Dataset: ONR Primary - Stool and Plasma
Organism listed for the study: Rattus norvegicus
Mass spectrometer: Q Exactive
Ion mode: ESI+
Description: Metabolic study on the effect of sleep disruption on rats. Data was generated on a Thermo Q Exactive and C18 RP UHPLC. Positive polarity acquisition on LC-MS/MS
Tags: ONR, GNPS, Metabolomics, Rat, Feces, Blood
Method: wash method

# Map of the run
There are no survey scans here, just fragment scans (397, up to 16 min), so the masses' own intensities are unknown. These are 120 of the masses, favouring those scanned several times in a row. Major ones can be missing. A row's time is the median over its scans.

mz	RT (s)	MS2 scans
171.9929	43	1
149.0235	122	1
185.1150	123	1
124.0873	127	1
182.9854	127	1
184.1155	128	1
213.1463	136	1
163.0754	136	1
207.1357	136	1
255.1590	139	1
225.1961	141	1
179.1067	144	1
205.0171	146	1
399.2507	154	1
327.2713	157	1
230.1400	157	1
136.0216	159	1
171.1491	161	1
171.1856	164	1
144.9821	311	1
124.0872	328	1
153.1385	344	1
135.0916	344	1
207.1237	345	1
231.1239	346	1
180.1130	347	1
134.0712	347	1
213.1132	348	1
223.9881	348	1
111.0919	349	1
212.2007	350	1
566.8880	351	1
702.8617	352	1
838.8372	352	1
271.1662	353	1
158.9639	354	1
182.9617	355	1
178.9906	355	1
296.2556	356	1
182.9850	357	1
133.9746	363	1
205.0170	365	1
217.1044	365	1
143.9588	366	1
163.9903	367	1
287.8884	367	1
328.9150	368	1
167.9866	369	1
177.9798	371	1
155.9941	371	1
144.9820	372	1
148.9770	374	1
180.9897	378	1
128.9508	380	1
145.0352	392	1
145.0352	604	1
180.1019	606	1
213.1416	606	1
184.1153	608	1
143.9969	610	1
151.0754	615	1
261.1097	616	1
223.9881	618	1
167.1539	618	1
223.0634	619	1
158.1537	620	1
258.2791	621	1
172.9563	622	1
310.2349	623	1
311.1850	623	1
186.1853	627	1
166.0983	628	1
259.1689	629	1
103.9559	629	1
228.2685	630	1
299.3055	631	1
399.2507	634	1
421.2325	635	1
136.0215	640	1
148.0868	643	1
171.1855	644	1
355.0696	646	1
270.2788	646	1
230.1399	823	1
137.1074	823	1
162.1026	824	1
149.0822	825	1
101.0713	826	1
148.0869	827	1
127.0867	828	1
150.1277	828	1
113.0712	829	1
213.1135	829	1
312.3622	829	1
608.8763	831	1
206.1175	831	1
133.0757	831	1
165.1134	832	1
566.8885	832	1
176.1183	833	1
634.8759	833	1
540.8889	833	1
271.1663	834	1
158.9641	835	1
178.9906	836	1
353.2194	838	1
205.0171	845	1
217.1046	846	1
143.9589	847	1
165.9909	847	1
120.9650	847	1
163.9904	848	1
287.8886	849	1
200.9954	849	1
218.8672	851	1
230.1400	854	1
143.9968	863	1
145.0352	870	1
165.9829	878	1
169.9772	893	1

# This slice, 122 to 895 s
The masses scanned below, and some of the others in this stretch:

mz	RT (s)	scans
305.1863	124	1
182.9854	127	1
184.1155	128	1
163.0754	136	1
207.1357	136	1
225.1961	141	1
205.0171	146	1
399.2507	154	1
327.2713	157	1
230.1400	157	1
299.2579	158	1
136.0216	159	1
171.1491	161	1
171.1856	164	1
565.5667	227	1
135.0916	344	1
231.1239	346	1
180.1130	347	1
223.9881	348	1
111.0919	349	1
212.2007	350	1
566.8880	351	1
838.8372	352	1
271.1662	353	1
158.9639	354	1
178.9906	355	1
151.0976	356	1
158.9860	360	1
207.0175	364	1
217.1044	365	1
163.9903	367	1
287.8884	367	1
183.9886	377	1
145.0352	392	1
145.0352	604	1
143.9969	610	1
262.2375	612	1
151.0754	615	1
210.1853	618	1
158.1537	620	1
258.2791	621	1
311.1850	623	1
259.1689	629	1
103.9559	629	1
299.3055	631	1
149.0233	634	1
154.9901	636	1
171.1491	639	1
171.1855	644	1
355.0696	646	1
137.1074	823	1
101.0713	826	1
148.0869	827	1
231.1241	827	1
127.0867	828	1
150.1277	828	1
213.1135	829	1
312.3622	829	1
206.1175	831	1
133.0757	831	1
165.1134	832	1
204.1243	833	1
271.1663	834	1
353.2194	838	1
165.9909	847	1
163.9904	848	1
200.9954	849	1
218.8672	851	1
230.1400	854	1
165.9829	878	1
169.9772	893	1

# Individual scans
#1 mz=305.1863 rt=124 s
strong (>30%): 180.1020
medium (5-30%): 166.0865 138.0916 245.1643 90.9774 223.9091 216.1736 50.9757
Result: Ion formula C17H25N2O3+; adduct and structure open. Estimated probability 0.98.
Fragment ions: 138.0916 = C8H12NO+ | 166.0865 = C9H12NO2+ | 180.1020 = C10H14NO2+ | 245.1643 = C15H21N2O+

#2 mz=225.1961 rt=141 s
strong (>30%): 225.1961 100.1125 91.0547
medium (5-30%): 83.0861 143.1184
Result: C13H24N2O, seen as [M+H]+; assigned to Dicyclohexylurea, O=C(NC1CCCCC1)NC1CCCCC1. Estimated probability 0.96.
Candidates for C13H24N2O [M+H]+, with the chance of each: Dicyclohexylurea, O=C(NC1CCCCC1)NC1CCCCC1: 0.96 | something else: 0.04
Fragment ions: 83.0861 = C6H11+ (piece *C1CCCCC1) | 91.0547 = C7H7+ | 100.1125 = C6H14N+ (piece *NC1CCCCC1) | 143.1184 = C7H15N2O+ (piece *NC(=O)NC1CCCCC1) | 225.1961 = precursor

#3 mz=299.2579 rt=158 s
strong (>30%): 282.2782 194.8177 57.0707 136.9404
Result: Tentative composition C18H35O3+.

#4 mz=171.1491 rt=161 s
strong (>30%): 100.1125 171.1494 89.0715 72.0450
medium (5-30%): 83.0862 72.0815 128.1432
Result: C9H19N2O+; most likely C9H18N2O as [M+H]+. No structure assigned. Estimated probability 0.91.
Fragment ions: 72.0450 = C3H6NO+ | 72.0815 = C4H10N+ | 83.0862 = C6H11+ | 89.0715 = C3H9N2O+ | 100.1125 = C6H14N+ | 128.1432 = C8H18N+ | 171.1494 = precursor

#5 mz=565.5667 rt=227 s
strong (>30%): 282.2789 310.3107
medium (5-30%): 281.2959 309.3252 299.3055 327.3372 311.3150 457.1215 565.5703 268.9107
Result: C36H73N2O2+; most likely C36H72N2O2 as [M+H]+. No structure assigned. Estimated probability 0.99. Likely class: Fatty Acyls.
Candidates for C36H72N2O2 [M+H]+, with the chance of each: N-[2-(hexadecanoylamino)ethyl]octadecanamide, CCCCCCCCCCCCCCCCCC(=O)NCCNC(=O)CCCCCCCCCCCCCCC: 0.58 | something else: 0.42
Fragment ions: 281.2959 = C18H37N2+ | 282.2789 = C18H36NO+ | 299.3055 = C18H39N2O+ | 310.3107 = C20H40NO+ | 327.3372 = C20H43N2O+ | 565.5703 = precursor

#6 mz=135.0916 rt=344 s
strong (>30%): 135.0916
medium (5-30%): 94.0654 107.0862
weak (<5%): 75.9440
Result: Ion formula C8H11N2+; adduct and structure open.

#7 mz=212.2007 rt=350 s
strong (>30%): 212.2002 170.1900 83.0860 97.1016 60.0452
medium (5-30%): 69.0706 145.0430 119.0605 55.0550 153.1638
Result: Ion formula C13H26NO+; adduct and structure open. Estimated probability 1.00.
Fragment ions: 55.0550 = C4H7+ | 60.0452 = C2H6NO+ | 69.0706 = C5H9+ | 83.0860 = C6H11+ | 97.1016 = C7H13+ | 153.1638 = C11H21+ | 170.1900 = C11H24N+ | 212.2002 = precursor

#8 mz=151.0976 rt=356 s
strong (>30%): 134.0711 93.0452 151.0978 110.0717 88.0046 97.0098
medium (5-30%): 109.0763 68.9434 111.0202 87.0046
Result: Ion formula C7H11N4+; adduct and structure open. Estimated probability 0.99.
Fragment ions: 93.0452 = C5H5N2+ | 109.0763 = C6H9N2+ | 110.0717 = C5H8N3+ | 134.0711 = C7H8N3+ | 151.0978 = precursor

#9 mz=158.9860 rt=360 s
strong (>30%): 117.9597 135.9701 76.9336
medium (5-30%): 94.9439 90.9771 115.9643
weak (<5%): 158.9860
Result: Likely inorganic or metal-containing ion. Estimated probability 0.80.

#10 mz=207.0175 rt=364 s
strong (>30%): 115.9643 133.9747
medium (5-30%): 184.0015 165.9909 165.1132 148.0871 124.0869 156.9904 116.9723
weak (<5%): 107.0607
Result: No annotation.

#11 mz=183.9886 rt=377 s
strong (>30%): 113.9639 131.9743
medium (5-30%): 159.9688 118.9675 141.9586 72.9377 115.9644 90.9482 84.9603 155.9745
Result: Likely inorganic or metal-containing ion. Estimated probability 0.80.

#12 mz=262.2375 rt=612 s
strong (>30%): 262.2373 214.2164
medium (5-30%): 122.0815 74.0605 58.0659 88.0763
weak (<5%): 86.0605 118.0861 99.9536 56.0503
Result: Ion formula C14H32NO3+; adduct and structure open. Estimated probability 0.98.
Fragment ions: 56.0503 = C3H6N+ | 58.0659 = C3H8N+ | 74.0605 = C3H8NO+ | 86.0605 = C4H8NO+ | 88.0763 = C4H10NO+ | 118.0861 = C5H12NO2+ | 122.0815 = C4H12NO3+ | 214.2164 = C13H28NO+ | 262.2373 = precursor

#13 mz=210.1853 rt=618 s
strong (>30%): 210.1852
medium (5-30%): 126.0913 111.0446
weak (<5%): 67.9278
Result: Ion formula C13H24NO+; adduct and structure open. Estimated probability 0.93.
Fragment ions: 126.0913 = C7H12NO+ | 210.1852 = precursor

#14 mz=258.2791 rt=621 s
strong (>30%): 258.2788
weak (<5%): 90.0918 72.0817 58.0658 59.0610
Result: Ion formula C16H36NO+; adduct and structure open. Estimated probability 0.99.
Candidates for C16H36NO [M]+, with the chance of each: dodecyl-(2-hydroxyethyl)-dimethylazanium, CCCCCCCCCCCC[N+](C)(C)CCO: 0.14 | something else: 0.86
Fragment ions: 58.0658 = C3H8N+ | 72.0817 = C4H10N+ | 90.0918 = C4H12NO+ | 258.2788 = precursor

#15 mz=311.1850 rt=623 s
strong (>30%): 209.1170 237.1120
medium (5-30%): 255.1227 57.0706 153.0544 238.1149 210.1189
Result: C17H27O5+; most likely C17H26O5 as [M+H]+. No structure assigned. Estimated probability 0.82.
Fragment ions: 57.0706 = C4H9+ | 153.0544 = C8H9O3+ | 209.1170 = C12H17O3+ | 237.1120 = C13H17O4+ | 255.1227 = C13H19O5+

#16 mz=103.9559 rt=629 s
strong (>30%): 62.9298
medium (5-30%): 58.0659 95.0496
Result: Not annotated.

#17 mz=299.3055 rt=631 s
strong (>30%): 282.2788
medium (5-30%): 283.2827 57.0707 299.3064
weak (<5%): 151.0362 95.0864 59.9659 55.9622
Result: C18H39N2O+; most likely C18H38N2O as [M+H]+. No structure assigned. Estimated probability 0.97.
Fragment ions: 57.0707 = C4H9+ | 95.0864 = C7H11+ | 282.2788 = C18H36NO+ | 299.3064 = precursor

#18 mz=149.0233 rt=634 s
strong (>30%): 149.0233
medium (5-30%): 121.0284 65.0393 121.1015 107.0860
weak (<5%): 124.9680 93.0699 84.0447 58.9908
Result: Ion formula C8H5O3+; adduct and structure open.

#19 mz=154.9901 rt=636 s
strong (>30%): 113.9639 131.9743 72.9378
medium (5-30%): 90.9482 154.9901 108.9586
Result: Likely inorganic or metal-containing ion. Estimated probability 0.80.

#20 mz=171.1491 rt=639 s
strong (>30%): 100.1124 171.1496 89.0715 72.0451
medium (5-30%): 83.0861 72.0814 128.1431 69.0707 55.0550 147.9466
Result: C9H19N2O+; most likely C9H18N2O as [M+H]+. No structure assigned. Estimated probability 0.91.
Fragment ions: 55.0550 = C4H7+ | 69.0707 = C5H9+ | 72.0451 = C3H6NO+ | 72.0814 = C4H10N+ | 83.0861 = C6H11+ | 89.0715 = C3H9N2O+ | 100.1124 = C6H14N+ | 128.1431 = C8H18N+ | 171.1496 = precursor

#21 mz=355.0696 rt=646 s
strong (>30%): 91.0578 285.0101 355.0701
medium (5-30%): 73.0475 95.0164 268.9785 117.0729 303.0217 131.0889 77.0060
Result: Likely siloxane background ion. Estimated probability 0.95.

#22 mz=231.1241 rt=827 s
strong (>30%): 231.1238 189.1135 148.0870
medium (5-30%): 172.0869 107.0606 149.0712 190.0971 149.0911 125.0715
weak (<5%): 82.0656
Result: C12H15N4O+; most likely C12H14N4O as [M+H]+. No structure assigned. Estimated probability 0.88.
Fragment ions: 82.0656 = C5H8N+ | 107.0606 = C6H7N2+ | 125.0715 = C6H9N2O+ | 148.0870 = C8H10N3+ | 149.0712 = C8H9N2O+ | 172.0869 = C10H10N3+ | 189.1135 = C10H13N4+ | 190.0971 = C10H12N3O+ | 231.1238 = precursor

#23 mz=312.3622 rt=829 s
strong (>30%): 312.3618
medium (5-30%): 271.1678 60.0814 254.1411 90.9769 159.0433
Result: Tentative composition C21H46N+.

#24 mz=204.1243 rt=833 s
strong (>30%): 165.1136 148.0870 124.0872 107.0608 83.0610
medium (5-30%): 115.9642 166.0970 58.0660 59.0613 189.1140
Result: Tentative composition C10H14N5+. Estimated probability 0.58.
Fragment ions: 58.0660 = C3H8N+ | 59.0613 = C2H7N2+ | 83.0610 = C4H7N2+ | 107.0608 = C6H7N2+ | 124.0872 = C6H10N3+ | 148.0870 = C8H10N3+ | 165.1136 = C8H13N4+

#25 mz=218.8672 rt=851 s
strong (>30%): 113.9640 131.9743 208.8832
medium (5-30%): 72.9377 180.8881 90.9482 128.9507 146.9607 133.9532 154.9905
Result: Likely inorganic or metal-containing ion. Estimated probability 0.80.

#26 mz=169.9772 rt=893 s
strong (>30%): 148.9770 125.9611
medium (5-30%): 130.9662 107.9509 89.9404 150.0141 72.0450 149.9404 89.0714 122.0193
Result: Likely inorganic or metal-containing ion. Estimated probability 0.80.

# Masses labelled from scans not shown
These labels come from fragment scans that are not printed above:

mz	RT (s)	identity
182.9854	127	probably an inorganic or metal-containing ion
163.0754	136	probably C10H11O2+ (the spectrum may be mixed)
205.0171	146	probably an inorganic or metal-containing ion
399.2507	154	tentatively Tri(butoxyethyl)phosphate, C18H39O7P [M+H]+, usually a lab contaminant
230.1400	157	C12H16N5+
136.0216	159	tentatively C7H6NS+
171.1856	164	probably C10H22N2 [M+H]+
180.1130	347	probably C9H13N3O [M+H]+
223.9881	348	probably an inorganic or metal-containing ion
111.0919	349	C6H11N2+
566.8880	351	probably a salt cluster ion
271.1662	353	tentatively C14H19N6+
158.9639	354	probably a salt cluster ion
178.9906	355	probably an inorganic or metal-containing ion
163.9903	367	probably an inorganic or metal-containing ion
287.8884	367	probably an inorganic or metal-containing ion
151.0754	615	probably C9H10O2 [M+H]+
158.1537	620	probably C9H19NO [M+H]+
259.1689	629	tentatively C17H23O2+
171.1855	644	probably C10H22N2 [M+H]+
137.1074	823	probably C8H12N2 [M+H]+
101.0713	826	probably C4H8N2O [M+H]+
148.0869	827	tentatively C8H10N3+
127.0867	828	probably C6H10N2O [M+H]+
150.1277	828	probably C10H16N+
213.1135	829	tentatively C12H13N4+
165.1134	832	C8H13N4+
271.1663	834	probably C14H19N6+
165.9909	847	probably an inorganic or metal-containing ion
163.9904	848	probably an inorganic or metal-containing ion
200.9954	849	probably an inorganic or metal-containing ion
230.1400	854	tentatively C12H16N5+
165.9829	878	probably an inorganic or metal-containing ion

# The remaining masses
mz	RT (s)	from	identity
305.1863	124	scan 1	C17H25N2O3+
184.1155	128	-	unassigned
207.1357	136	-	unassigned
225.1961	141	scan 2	Dicyclohexylurea, C13H24N2O [M+H]+, usually a lab contaminant
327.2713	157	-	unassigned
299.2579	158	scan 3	tentatively C18H35O3+
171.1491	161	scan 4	probably C9H18N2O [M+H]+
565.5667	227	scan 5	probably C36H72N2O2 [M+H]+
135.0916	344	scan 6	probably C8H11N2+
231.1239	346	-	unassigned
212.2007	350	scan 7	C13H26NO+
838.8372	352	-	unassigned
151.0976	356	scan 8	C7H11N4+
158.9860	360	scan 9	probably an inorganic or metal-containing ion
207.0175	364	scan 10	unassigned
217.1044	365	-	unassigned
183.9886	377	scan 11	probably an inorganic or metal-containing ion
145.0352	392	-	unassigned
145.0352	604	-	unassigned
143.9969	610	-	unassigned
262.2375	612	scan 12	C14H32NO3+
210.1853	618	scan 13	C13H24NO+
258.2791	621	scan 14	C16H36NO+
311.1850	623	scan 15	probably C17H26O5 [M+H]+
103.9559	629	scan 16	unassigned
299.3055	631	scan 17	probably C18H38N2O [M+H]+
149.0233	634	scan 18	probably C8H5O3+
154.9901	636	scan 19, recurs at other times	probably an inorganic or metal-containing ion (perhaps background, or a peak's tail)
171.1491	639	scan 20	probably C9H18N2O [M+H]+
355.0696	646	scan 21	probably a siloxane background ion
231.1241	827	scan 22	probably C12H14N4O [M+H]+
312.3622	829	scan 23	tentatively C21H46N+
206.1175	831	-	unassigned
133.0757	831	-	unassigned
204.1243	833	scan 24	tentatively C10H14N5+
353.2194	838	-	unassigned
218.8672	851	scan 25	probably an inorganic or metal-containing ion
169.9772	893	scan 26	probably an inorganic or metal-containing ion